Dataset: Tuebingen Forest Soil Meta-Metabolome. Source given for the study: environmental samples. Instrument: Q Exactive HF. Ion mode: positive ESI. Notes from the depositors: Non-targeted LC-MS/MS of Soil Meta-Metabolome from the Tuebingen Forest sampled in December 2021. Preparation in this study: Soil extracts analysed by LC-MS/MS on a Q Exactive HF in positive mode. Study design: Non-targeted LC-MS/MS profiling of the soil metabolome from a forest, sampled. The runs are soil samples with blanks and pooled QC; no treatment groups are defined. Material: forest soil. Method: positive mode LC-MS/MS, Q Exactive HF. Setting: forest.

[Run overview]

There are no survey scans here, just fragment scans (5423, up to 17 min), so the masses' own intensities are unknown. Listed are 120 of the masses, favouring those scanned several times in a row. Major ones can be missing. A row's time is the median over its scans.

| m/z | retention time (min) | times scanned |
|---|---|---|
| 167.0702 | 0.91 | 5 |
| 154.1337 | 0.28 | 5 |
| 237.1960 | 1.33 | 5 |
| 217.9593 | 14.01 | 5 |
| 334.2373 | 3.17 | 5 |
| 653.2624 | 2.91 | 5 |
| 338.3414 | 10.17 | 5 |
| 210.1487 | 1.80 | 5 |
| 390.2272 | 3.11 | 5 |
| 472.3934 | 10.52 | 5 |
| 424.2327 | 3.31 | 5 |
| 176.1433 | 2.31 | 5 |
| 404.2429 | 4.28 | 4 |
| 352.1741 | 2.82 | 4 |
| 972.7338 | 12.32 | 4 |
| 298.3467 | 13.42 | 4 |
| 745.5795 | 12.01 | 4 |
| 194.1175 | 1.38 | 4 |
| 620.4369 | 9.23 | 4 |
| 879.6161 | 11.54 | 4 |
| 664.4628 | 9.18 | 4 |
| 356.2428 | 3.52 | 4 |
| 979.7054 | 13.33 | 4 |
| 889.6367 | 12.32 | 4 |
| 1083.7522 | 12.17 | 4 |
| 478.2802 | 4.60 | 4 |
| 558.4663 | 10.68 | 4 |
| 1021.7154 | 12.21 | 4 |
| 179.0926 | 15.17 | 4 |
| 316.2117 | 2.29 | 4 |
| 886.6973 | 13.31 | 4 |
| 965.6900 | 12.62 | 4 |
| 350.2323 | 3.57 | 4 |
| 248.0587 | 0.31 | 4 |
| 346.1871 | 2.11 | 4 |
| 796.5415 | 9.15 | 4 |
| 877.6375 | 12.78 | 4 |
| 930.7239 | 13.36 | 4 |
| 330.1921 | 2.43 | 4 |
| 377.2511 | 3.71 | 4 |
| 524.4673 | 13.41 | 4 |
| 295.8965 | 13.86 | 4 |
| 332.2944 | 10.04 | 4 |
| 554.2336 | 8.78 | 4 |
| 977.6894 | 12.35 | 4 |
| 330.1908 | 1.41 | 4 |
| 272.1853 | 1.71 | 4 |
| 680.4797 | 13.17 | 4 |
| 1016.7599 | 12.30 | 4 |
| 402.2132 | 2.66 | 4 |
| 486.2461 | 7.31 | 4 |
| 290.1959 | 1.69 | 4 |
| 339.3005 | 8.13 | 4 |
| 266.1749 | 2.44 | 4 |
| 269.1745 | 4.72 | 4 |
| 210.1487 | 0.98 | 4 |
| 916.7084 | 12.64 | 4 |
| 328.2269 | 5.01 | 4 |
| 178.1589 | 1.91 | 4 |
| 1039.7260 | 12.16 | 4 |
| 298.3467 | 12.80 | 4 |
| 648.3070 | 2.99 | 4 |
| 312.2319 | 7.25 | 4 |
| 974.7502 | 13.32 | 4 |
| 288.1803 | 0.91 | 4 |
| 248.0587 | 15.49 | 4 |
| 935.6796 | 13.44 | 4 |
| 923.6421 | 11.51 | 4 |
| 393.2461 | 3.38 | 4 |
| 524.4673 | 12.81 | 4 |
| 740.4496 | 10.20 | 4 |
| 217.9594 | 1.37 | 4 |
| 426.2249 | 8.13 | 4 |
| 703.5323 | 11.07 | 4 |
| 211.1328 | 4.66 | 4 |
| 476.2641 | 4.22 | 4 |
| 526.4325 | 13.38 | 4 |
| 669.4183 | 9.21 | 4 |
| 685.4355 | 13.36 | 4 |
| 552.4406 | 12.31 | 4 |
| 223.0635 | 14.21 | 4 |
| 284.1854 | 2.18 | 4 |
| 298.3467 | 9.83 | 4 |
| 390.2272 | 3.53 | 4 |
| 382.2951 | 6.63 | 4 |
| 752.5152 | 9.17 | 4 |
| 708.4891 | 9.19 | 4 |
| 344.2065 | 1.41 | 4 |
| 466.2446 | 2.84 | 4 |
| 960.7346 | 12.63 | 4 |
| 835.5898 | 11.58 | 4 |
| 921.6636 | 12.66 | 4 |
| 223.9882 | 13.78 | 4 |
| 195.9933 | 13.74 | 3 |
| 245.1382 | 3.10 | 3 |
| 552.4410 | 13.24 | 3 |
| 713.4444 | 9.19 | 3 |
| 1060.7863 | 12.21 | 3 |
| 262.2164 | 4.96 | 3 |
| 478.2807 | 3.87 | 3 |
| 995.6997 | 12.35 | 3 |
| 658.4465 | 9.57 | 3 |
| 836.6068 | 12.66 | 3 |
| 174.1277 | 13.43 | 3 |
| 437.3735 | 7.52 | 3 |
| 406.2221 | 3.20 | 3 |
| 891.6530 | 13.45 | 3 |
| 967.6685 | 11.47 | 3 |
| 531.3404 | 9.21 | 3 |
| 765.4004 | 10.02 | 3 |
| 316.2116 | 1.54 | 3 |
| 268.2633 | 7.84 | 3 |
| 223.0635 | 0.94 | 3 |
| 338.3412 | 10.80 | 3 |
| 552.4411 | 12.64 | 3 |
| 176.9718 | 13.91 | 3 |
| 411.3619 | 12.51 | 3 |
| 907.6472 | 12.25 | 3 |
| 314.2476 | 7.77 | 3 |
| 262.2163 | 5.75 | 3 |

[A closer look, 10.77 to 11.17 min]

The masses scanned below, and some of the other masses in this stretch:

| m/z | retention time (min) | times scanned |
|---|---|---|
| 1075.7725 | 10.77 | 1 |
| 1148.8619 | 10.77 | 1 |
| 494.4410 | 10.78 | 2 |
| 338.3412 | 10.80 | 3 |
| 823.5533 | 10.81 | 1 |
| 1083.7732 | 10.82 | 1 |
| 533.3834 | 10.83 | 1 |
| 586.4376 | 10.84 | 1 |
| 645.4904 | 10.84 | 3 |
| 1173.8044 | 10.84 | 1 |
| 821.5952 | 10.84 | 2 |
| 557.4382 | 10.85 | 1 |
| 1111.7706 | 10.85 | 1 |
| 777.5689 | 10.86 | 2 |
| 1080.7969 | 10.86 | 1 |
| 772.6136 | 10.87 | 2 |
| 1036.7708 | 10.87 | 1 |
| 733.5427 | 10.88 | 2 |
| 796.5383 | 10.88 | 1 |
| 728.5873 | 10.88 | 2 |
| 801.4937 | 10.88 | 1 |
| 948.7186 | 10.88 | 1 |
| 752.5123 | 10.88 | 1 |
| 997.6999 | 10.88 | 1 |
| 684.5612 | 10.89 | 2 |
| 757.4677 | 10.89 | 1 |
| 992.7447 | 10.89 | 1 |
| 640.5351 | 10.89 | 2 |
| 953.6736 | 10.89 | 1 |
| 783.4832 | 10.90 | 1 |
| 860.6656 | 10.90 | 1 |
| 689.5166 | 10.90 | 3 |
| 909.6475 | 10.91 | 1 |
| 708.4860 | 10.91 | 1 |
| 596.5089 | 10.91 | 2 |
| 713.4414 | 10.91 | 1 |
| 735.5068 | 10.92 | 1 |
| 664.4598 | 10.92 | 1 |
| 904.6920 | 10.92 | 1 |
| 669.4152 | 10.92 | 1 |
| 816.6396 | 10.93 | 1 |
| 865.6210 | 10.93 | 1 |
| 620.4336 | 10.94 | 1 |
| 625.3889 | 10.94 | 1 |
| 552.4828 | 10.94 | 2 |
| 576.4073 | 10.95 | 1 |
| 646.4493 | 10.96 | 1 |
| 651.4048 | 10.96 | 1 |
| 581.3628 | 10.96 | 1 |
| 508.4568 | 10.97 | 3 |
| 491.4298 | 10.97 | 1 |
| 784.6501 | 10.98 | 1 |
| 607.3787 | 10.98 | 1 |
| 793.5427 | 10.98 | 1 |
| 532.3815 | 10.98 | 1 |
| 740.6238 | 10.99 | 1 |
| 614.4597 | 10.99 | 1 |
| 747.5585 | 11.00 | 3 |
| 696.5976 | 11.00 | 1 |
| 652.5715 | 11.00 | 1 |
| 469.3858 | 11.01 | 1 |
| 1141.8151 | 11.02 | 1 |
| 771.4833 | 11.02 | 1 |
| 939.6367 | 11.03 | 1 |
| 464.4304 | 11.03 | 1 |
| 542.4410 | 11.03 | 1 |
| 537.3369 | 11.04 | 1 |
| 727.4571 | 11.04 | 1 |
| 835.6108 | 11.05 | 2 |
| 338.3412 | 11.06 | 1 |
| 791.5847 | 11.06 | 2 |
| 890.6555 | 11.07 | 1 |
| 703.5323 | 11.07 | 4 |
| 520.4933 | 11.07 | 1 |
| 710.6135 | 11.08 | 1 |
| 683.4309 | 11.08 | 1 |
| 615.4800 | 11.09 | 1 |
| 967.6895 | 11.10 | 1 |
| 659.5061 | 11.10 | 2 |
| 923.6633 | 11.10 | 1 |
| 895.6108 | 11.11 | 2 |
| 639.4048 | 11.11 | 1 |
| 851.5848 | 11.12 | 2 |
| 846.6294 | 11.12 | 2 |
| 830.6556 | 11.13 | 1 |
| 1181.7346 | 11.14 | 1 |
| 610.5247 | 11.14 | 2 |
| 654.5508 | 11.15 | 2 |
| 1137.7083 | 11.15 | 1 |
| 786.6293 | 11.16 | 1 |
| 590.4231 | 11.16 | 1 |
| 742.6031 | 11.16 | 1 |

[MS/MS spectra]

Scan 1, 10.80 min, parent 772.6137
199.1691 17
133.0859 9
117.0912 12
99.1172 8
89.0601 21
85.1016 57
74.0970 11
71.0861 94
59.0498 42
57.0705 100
Likely formula C40H82O12 ([M+NH4]+, ion C40H86NO12+).
Fragment ions:
199.1691 C12H23O2+
117.0912 C6H13O2+
99.1172 C7H15+
89.0601 C4H9O2+
85.1016 C6H13+
71.0861 C5H11+
59.0498 C3H7O+
57.0705 C4H9+
Chance of each structure for C40H82O12 [M+NH4]+:
CCCCCCCCCCCCCCOCC(C)OCC(C)OCC(C)OCC(C)OCCOCCOCCOCCOCCOCCOCCO (in silico) (0.12)
CCCCCCCCCCCCOCC(C)OCC(C)OCC(C)OCC(C)OCC(C)OCC(C)OCCOCCOCCOCCOCCO (0.05)
CCCCCCCCCCCCCOCC(C)OCC(C)OCC(C)OCC(C)OCC(C)OCCOCCOCCOCCOCCOCCO (0.03)
other (0.80)

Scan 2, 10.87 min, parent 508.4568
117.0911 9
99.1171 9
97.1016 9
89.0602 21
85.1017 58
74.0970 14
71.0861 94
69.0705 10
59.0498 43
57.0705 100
Likely formula C28H58O6 ([M+NH4]+, ion C28H62NO6+).
Fragment ions:
117.0911 C6H13O2+
99.1171 C7H15+
97.1016 C7H13+
85.1017 C6H13+
71.0861 C5H11+
69.0705 C5H9+
59.0498 C3H7O+
57.0705 C4H9+
Chance of each structure for C28H58O6 [M+NH4]+:
CCCCCCCCCCCCCOCC(C)OCC(C)OCC(C)OCC(C)OCC(C)O (in silico) (0.09)
CCCCCCCCCCCCCCCCOCC(C)OCC(C)OCCOCCOCCO (in silico) (0.04)
other (0.87)

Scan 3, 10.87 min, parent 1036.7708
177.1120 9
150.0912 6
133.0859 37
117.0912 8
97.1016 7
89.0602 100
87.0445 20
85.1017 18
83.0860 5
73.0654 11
Likely formula C52H106O18 ([M+NH4]+, ion C52H110NO18+).
Fragment ions:
177.1120 C8H17O4+
150.0912 C9H12NO+
117.0912 C6H13O2+
97.1016 C7H13+
89.0602 C4H9O2+
87.0445 C4H7O2+
85.1017 C6H13+
83.0860 C6H11+
73.0654 C4H9O+
Chance of each structure for C52H106O18 [M+NH4]+:
CCCCCCCCCCCCCCCCCCOCCOCCOCCOCCOCCOCCOCCOCCOCCOCCOCCOCCOCCOCCOCCOCCOCCO (0.48)
other (0.52)

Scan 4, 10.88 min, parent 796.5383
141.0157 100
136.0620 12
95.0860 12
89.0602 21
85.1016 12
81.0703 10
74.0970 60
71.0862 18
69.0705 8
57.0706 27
Small ions: 95.0860 C7H11+, 89.0602 C4H9O2+, 85.1016 C6H13+, 81.0703 C6H9+. Commonly read as 89.0602 (polyethylene glycol unit), though other structures fit. No confident formula. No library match.

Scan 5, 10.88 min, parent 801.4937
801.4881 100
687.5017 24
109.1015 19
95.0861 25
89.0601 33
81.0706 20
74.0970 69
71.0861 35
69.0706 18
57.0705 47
Small ions: 109.1015 C8H13+, 95.0861 C7H11+, 89.0601 C4H9O2+. Commonly read as 89.0601 (polyethylene glycol unit), though other structures fit. No confident formula. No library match.

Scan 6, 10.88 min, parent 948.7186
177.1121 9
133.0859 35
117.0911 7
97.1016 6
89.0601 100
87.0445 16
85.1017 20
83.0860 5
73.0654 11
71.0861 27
Likely formula C48H98O16 ([M+NH4]+, ion C48H102NO16+).
Fragment ions:
177.1121 C8H17O4+
117.0911 C6H13O2+
97.1016 C7H13+
89.0601 C4H9O2+
87.0445 C4H7O2+
85.1017 C6H13+
83.0860 C6H11+
73.0654 C4H9O+
71.0861 C5H11+
Chance of each structure for C48H98O16 [M+NH4]+:
CCCCCCCCCCCCCCCCCCOCCOCCOCCOCCOCCOCCOCCOCCOCCOCCOCCOCCOCCOCCOCCO (0.48)
other (0.52)

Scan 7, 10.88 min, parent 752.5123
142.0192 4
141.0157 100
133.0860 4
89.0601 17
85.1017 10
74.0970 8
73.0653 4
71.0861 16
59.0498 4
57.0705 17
Small ions: 89.0601 C4H9O2+, 85.1017 C6H13+, 74.0970 C4H12N+. Commonly read as 89.0601 (polyethylene glycol unit), though other structures fit. Candidate ion formulas, none certain: C36H75NNaO13+ 0.11. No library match.

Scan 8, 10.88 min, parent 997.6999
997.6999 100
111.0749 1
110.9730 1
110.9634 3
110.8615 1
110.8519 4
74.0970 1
Tentative composition C50H102NaO17+. This ion alone may not settle the call.

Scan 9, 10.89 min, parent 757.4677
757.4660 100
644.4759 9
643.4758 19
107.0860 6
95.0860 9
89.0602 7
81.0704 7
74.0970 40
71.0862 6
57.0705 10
Small ions: 107.0860 C8H11+, 95.0860 C7H11+, 89.0602 C4H9O2+, 81.0704 C6H9+, 74.0970 C4H12N+. Commonly read as 89.0602 (polyethylene glycol unit), though other structures fit. No confident formula. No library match.

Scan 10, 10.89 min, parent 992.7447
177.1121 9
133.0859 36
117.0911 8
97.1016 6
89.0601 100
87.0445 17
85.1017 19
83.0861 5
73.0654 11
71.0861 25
[M+NH4]+ of C50H102O17; a weak lead is CCCCCCCCCCCCCCCCCCOCCOCCOCCOCCOCCOCCOCCOCCOCCOCCOCCOCCOCCOCCOCCOCCO or something close to it.
Fragment ions:
177.1121 C8H17O4+
117.0911 C6H13O2+
97.1016 C7H13+
89.0601 C4H9O2+
87.0445 C4H7O2+
85.1017 C6H13+
83.0861 C6H11+
73.0654 C4H9O+
71.0861 C5H11+

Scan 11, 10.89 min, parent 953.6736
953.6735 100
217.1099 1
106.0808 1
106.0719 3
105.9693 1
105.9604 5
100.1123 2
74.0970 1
Comes out with scan 6, and together they fit one molecule, C48H98O16, as [M+NH4]+ there and [M+Na]+ here. That would make the ion C48H98NaO16+.

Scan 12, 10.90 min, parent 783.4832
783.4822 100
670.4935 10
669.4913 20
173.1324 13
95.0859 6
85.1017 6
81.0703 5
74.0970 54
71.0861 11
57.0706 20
Small ions: 95.0859 C7H11+, 85.1017 C6H13+, 81.0703 C6H9+. No confident formula. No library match.

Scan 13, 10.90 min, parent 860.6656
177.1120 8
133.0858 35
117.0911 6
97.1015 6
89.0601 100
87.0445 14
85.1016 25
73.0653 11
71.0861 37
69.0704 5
[M+NH4]+ of C44H90O14; a weak lead is CCCCCCCCCCCCCCCCCCOCCOCCOCCOCCOCCOCCOCCOCCOCCOCCOCCOCCOCCO or something close to it.
Fragment ions:
177.1120 C8H17O4+
117.0911 C6H13O2+
97.1015 C7H13+
89.0601 C4H9O2+
87.0445 C4H7O2+
85.1016 C6H13+
73.0653 C4H9O+
71.0861 C5H11+
69.0704 C5H9+

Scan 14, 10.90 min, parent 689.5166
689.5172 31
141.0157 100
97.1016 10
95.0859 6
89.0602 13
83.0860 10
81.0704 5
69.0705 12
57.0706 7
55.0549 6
Likely formula C36H74O10 ([M+Na]+, ion C36H74NaO10+). This ion alone may not settle the call.
Fragment ions:
689.5172 C36H74NaO10+ (precursor)
97.1016 C7H13+
95.0859 C7H11+
83.0860 C6H11+
81.0704 C6H9+
69.0705 C5H9+
57.0706 C4H9+
55.0549 C4H7+

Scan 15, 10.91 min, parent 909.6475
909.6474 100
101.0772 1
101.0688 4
The ion is C46H94NaO15+. This ion alone may not settle the call.

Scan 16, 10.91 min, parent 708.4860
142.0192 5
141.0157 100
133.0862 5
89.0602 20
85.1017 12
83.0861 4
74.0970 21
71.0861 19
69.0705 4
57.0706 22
Small ions: 89.0602 C4H9O2+, 85.1017 C6H13+. Commonly read as 89.0602 (polyethylene glycol unit), though other structures fit. No confident formula. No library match.

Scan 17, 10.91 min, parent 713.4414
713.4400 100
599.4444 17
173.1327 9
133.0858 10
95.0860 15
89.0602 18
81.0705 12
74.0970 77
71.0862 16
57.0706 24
Small ions: 95.0860 C7H11+, 89.0602 C4H9O2+, 74.0970 C4H12N+. Commonly read as 89.0602 (polyethylene glycol unit), though other structures fit. No confident formula. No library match.

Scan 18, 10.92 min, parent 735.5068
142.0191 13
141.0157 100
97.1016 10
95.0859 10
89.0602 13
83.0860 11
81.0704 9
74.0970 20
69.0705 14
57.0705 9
Small ions: 97.1016 C7H13+, 95.0859 C7H11+, 89.0602 C4H9O2+, 83.0860 C6H11+, 81.0704 C6H9+, 74.0970 C4H12N+. No confident formula. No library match.

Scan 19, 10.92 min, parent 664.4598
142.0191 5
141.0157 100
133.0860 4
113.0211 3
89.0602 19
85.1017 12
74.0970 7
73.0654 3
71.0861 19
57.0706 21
Small ions: 89.0602 C4H9O2+, 85.1017 C6H13+. Commonly read as 89.0602 (polyethylene glycol unit), though other structures fit. No confident formula. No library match.

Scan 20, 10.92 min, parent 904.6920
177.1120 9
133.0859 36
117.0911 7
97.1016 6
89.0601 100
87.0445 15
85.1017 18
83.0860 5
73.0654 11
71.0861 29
Likely formula C46H94O15 ([M+NH4]+, ion C46H98NO15+). Class: Organooxygen compounds.
Fragment ions:
177.1120 C8H17O4+
117.0911 C6H13O2+
97.1016 C7H13+
89.0601 C4H9O2+
87.0445 C4H7O2+
85.1017 C6H13+
83.0860 C6H11+
73.0654 C4H9O+
71.0861 C5H11+
Chance of each structure for C46H94O15 [M+NH4]+:
CCCCCCCCCCCCCCCCCCOCCOCCOCCOCCOCCOCCOCCOCCOCCOCCOCCOCCOCCOCCO (0.49)
other (0.51)

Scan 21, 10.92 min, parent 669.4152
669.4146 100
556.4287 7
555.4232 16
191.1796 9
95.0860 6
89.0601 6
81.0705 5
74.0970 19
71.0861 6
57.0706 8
Small ions: 95.0860 C7H11+, 89.0601 C4H9O2+, 74.0970 C4H12N+, 71.0861 C5H11+. Commonly read as 89.0601 (polyethylene glycol unit), though other structures fit. No confident formula. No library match.

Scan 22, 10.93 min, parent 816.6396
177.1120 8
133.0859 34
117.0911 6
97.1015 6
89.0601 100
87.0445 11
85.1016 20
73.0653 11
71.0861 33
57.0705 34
Likely formula C42H86O13 ([M+NH4]+, ion C42H90NO13+). Class: Organooxygen compounds.
Fragment ions:
177.1120 C8H17O4+
117.0911 C6H13O2+
97.1015 C7H13+
89.0601 C4H9O2+
87.0445 C4H7O2+
85.1016 C6H13+
73.0653 C4H9O+
71.0861 C5H11+
57.0705 C4H9+
Chance of each structure for C42H86O13 [M+NH4]+:
CCCCCCCCCCCCCCCCCCOCCOCCOCCOCCOCCOCCOCCOCCOCCOCCOCCOCCO (0.49)
other (0.51)

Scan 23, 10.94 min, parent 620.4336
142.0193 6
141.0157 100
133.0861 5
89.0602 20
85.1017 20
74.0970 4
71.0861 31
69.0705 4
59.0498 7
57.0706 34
Small ions: 89.0602 C4H9O2+, 85.1017 C6H13+. Commonly read as 89.0602 (polyethylene glycol unit), though other structures fit. No confident formula. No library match.

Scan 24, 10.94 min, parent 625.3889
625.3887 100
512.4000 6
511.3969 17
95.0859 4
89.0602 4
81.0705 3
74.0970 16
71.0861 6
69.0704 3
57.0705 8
Small ions: 95.0859 C7H11+, 89.0602 C4H9O2+, 74.0970 C4H12N+. Commonly read as 89.0602 (polyethylene glycol unit), though other structures fit. No confident formula. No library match.

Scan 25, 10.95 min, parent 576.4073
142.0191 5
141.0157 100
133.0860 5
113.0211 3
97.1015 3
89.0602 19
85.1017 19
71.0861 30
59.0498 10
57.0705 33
Small ions: 89.0602 C4H9O2+, 85.1017 C6H13+. Commonly read as 89.0602 (polyethylene glycol unit), though other structures fit. No confident formula. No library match.

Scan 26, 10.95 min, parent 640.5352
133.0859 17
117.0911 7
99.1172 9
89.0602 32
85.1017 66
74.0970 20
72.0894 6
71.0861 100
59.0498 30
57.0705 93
The ion is C34H74NO9+.
Fragment ions:
117.0911 C6H13O2+
99.1172 C7H15+
85.1017 C6H13+
71.0861 C5H11+
59.0498 C3H7O+
57.0705 C4H9+

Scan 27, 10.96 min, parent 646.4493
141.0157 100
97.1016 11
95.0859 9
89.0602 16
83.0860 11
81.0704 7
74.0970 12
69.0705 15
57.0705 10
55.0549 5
Small ions: 97.1016 C7H13+, 95.0859 C7H11+, 89.0602 C4H9O2+, 83.0860 C6H11+, 81.0704 C6H9+. Commonly read as 89.0602 (polyethylene glycol unit), though other structures fit. Candidate ion formulas, none certain: C32H65NNaO10+ 0.12. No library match.

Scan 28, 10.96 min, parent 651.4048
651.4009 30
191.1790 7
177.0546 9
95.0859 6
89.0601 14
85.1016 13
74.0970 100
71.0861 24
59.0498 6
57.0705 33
Small ions: 95.0859 C7H11+, 89.0601 C4H9O2+, 85.1016 C6H13+, 74.0970 C4H12N+, 71.0861 C5H11+. No confident formula. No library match.

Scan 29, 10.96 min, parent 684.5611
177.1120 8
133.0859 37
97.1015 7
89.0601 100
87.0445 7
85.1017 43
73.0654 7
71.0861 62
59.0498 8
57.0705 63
Comes out with scan 14, and the two masses fit one molecule, C36H74O10, as [M+Na]+ there and [M+NH4]+ here. [M+NH4]+ of C36H74O10; a weak lead is CCCCCCCCCCCCCCCCCCOCCOCCOCCOCCOCCOCCOCCOCCOCCO or something close to it.
Fragment ions:
97.1015 C7H13+
87.0445 C4H7O2+
85.1017 C6H13+
73.0654 C4H9O+
71.0861 C5H11+
59.0498 C3H7O+
57.0705 C4H9+

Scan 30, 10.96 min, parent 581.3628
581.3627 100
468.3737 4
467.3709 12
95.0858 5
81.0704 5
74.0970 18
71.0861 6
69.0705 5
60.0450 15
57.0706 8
Small ions: 95.0858 C7H11+, 81.0704 C6H9+. No confident formula. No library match.

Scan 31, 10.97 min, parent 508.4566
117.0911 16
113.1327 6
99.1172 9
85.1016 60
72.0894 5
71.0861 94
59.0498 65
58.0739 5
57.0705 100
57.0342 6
Likely formula C28H58O6 ([M+NH4]+, ion C28H62NO6+).
Fragment ions:
117.0911 C6H13O2+
113.1327 C8H17+
99.1172 C7H15+
85.1016 C6H13+
71.0861 C5H11+
59.0498 C3H7O+
57.0705 C4H9+
57.0342 C3H5O+
Chance of each structure for C28H58O6 [M+NH4]+:
CCCCCCCCCCCCCOCC(C)OCC(C)OCC(C)OCC(C)OCC(C)O (in silico) (0.09)
CCCCCCCCCCCCCCCCOCC(C)OCC(C)OCCOCCOCCO (in silico) (0.04)
other (0.87)

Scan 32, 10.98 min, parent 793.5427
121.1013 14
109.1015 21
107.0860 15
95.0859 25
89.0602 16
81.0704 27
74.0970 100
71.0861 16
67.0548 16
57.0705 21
The ion is C40H82KO12+. This ion alone may not settle the call.
Fragment ions:
109.1015 C8H13+
107.0860 C8H11+
95.0859 C7H11+
89.0602 C4H9O2+
81.0704 C6H9+
71.0861 C5H11+
67.0548 C5H7+
57.0705 C4H9+

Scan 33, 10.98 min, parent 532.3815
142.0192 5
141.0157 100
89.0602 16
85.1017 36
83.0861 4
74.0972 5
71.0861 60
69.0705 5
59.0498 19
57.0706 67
Small ions: 89.0602 C4H9O2+, 85.1017 C6H13+. Commonly read as 89.0602 (polyethylene glycol unit), though other structures fit. No confident formula. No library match.

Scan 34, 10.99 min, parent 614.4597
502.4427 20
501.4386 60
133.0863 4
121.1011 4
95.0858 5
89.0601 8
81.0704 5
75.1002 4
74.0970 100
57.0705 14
Small ions: 89.0601 C4H9O2+, 74.0970 C4H12N+. Candidate ion formulas, none certain: C32H65NNaO8+ 0.14. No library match.

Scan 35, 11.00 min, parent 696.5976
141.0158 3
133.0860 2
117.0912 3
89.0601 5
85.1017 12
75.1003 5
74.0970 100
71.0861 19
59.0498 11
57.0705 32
Small ions: 85.1017 C6H13+, 74.0970 C4H12N+. No confident formula. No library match.

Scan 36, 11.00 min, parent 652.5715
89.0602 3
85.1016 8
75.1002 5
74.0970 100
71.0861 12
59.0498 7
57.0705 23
Small ions: 85.1016 C6H13+, 74.0970 C4H12N+. No confident formula. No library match.

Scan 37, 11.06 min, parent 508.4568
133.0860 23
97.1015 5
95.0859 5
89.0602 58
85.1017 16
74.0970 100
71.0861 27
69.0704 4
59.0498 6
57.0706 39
The ion is C28H62NO6+. Class: Organooxygen compounds.
Fragment ions:
97.1015 C7H13+
95.0859 C7H11+
85.1017 C6H13+
71.0861 C5H11+
69.0704 C5H9+
59.0498 C3H7O+
57.0706 C4H9+

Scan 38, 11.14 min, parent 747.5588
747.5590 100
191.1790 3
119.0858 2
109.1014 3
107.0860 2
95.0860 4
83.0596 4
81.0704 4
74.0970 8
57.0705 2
Likely formula C39H80O11 ([M+Na]+, ion C39H80NaO11+). This ion alone may not settle the call.
Fragment ions:
747.5590 C39H80NaO11+ (precursor)
191.1790 C14H23+
119.0858 C9H11+
109.1014 C8H13+
107.0860 C8H11+
95.0860 C7H11+
81.0704 C6H9+
57.0705 C4H9+

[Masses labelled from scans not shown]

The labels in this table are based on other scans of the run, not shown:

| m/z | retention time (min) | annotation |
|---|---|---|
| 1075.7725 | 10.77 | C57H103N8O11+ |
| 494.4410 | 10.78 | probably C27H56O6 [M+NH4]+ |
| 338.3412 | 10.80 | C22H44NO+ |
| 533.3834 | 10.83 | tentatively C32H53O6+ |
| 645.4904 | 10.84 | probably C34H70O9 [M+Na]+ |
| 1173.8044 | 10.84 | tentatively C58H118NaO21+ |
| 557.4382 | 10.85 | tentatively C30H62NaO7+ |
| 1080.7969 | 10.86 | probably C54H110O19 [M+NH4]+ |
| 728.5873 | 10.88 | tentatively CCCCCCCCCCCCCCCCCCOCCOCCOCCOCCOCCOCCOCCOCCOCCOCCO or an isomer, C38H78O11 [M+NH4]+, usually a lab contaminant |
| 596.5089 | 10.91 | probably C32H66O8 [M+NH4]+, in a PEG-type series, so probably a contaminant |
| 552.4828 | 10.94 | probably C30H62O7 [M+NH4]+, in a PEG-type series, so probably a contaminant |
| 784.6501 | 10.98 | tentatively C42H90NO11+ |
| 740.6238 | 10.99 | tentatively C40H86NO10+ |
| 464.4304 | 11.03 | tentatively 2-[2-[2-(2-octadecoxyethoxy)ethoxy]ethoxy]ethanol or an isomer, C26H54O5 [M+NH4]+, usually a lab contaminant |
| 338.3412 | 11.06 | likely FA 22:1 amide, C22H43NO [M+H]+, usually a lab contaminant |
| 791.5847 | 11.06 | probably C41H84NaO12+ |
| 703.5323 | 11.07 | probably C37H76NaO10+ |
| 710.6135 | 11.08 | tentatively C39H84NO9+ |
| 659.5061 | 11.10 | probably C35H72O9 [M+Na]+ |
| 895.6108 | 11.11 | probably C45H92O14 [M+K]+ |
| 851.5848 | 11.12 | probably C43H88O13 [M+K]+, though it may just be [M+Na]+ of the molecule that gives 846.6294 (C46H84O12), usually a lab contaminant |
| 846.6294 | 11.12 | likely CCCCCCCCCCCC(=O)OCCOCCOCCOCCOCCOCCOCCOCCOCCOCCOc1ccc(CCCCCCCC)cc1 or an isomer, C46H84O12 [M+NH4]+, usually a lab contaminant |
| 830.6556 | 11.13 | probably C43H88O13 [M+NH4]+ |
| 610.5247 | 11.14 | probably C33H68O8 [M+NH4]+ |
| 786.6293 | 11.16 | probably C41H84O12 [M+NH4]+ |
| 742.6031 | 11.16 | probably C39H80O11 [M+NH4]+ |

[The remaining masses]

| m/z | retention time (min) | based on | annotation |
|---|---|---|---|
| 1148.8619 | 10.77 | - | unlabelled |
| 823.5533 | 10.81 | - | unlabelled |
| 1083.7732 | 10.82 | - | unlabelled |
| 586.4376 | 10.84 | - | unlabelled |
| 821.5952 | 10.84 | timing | probably [M+Na]+ of the molecule that gives 816.6396 (C42H86O13) |
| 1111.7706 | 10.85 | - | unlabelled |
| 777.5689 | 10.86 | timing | probably [M+Na]+ of the molecule that gives 772.6136 (C40H82O12), in a PEG-type series, so probably a contaminant |
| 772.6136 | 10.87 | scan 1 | probably C40H82O12 [M+NH4]+, in a PEG-type series, so probably a contaminant |
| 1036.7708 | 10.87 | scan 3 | probably C52H106O18 [M+NH4]+ |
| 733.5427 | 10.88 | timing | probably [M+Na]+ of the molecule that gives 728.5873 (C38H78O11), usually a lab contaminant |
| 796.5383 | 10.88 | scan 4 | unlabelled |
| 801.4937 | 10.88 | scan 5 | unlabelled |
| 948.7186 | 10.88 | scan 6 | probably C48H98O16 [M+NH4]+ |
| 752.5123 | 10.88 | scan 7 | unlabelled |
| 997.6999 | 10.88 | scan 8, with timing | probably [M+Na]+ of the molecule that gives 992.7447 (C50H102O17), usually a lab contaminant |
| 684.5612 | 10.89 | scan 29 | tentatively CCCCCCCCCCCCCCCCCCOCCOCCOCCOCCOCCOCCOCCOCCOCCO or an isomer, C36H74O10 [M+NH4]+, usually a lab contaminant |
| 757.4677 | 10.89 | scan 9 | unlabelled |
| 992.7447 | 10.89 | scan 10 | tentatively CCCCCCCCCCCCCCCCCCOCCOCCOCCOCCOCCOCCOCCOCCOCCOCCOCCOCCOCCOCCOCCOCCO or an isomer, C50H102O17 [M+NH4]+, usually a lab contaminant |
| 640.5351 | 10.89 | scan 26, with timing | probably [M+NH4]+ of the molecule that gives 645.4904 (C34H70O9) |
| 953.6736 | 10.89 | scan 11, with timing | probably [M+Na]+ of the molecule that gives 948.7186 (C48H98O16) |
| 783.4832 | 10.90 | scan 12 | unlabelled |
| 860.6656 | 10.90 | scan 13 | tentatively CCCCCCCCCCCCCCCCCCOCCOCCOCCOCCOCCOCCOCCOCCOCCOCCOCCOCCOCCO or an isomer, C44H90O14 [M+NH4]+, usually a lab contaminant |
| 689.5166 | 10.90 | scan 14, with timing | probably [M+Na]+ of the molecule that gives 684.5612 (C36H74O10), usually a lab contaminant |
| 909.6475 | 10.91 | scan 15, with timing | probably [M+Na]+ of the molecule that gives 904.6920 (C46H94O15) |
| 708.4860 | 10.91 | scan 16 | unlabelled |
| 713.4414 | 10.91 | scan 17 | unlabelled |
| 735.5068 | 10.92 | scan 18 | unlabelled |
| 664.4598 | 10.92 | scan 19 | unlabelled |
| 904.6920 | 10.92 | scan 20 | probably C46H94O15 [M+NH4]+ |
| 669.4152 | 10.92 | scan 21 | unlabelled |
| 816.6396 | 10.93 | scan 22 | probably C42H86O13 [M+NH4]+ |
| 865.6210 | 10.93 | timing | probably [M+Na]+ of the molecule that gives 860.6656 (C44H90O14), usually a lab contaminant |
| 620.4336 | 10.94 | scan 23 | unlabelled |
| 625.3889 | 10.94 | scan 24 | unlabelled |
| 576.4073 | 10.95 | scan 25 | unlabelled |
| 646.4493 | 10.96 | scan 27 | unlabelled |
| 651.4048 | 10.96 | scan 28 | unlabelled |
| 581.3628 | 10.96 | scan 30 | unlabelled |
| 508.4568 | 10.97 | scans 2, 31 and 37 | probably C28H58O6 [M+NH4]+, in a PEG-type series, so probably a contaminant |
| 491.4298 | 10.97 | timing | probably [M+H]+ of the molecule that gives 508.4568 (C28H58O6), in a PEG-type series, so probably a contaminant |
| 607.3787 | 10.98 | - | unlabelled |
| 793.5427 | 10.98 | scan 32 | probably C40H82KO12+ |
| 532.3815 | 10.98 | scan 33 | unlabelled |
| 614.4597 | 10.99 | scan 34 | unlabelled |
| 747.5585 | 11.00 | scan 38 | probably C39H80O11 [M+Na]+ |
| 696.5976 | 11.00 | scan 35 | unlabelled |
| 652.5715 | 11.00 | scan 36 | unlabelled |
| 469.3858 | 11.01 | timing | probably [M+Na]+ of the molecule that gives 464.4304 (C26H54O5), usually a lab contaminant |
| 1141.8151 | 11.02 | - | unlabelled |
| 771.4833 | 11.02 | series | likely a PEG-type polymer or detergent, in a series with steps of C2H4O |
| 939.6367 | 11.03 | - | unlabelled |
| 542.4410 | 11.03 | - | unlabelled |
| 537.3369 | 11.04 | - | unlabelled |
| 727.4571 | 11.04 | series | likely a PEG-type polymer or detergent, in a series with steps of C2H4O |
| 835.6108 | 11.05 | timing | probably [M+Na]+ of the molecule that gives 830.6556 (C43H88O13) |
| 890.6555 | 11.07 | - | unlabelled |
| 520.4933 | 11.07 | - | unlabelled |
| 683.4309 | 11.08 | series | likely a PEG-type polymer or detergent, in a series with steps of C2H4O |
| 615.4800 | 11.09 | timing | probably [M+Na]+ of the molecule that gives 610.5247 (C33H68O8) |
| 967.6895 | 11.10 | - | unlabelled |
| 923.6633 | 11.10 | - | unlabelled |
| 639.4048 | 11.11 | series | likely a PEG-type polymer or detergent, in a series with steps of C2H4O |
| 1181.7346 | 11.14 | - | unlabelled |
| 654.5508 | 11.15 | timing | probably [M+NH4]+ of the molecule that gives 659.5061 (C35H72O9) |
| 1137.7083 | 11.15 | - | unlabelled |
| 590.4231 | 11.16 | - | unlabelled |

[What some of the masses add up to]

- At 10.84 min, 2 masses probably come from one molecule, C34H70O9: 645.4904 [M+Na]+ and 640.5351 [M+NH4]+.
- At 10.87 min, 2 masses probably come from one molecule, C40H82O12, in a PEG-type series, so probably a contaminant: 772.6136 [M+NH4]+ and 777.5689 [M+Na]+.
- At 10.88 min, 2 masses probably come from one molecule, tentatively CCCCCCCCCCCCCCCCCCOCCOCCOCCOCCOCCOCCOCCOCCOCCOCCO or an isomer (C38H78O11), usually a lab contaminant: 728.5873 [M+NH4]+ and 733.5427 [M+Na]+.
- At 10.88 min, 2 masses probably come from one molecule, C48H98O16: 948.7186 [M+NH4]+ and 953.6736 [M+Na]+.
- At 10.89 min, 2 masses probably come from one molecule, tentatively CCCCCCCCCCCCCCCCCCOCCOCCOCCOCCOCCOCCOCCOCCOCCO or an isomer (C36H74O10), usually a lab contaminant: 684.5612 [M+NH4]+ and 689.5166 [M+Na]+.
- At 10.89 min, 2 masses probably come from one molecule, tentatively CCCCCCCCCCCCCCCCCCOCCOCCOCCOCCOCCOCCOCCOCCOCCOCCOCCOCCOCCOCCOCCOCCO or an isomer (C50H102O17), usually a lab contaminant: 992.7447 [M+NH4]+ and 997.6999 [M+Na]+.
- At 10.90 min, 2 masses probably come from one molecule, tentatively CCCCCCCCCCCCCCCCCCOCCOCCOCCOCCOCCOCCOCCOCCOCCOCCOCCOCCOCCO or an isomer (C44H90O14), usually a lab contaminant: 860.6656 [M+NH4]+ and 865.6210 [M+Na]+.
- At 10.92 min, 2 masses probably come from one molecule, C46H94O15: 904.6920 [M+NH4]+ and 909.6475 [M+Na]+.
- At 10.93 min, 2 masses probably come from one molecule, C42H86O13: 816.6396 [M+NH4]+ and 821.5952 [M+Na]+.
- At 10.97 min, 2 masses probably come from one molecule, C28H58O6, in a PEG-type series, so probably a contaminant: 508.4568 [M+NH4]+ and 491.4298 [M+H]+.
- At 11.03 min, 2 masses probably come from one molecule, tentatively 2-[2-[2-(2-octadecoxyethoxy)ethoxy]ethoxy]ethanol or an isomer (C26H54O5), usually a lab contaminant: 464.4304 [M+NH4]+ and 469.3858 [M+Na]+.
- At 11.10 min, 2 masses probably come from one molecule, C35H72O9: 659.5061 [M+Na]+ and 654.5508 [M+NH4]+.
- At 11.13 min, 2 masses probably come from one molecule, C43H88O13: 830.6556 [M+NH4]+ and 835.6108 [M+Na]+.
- At 11.14 min, 2 masses probably come from one molecule, C33H68O8: 610.5247 [M+NH4]+ and 615.4800 [M+Na]+.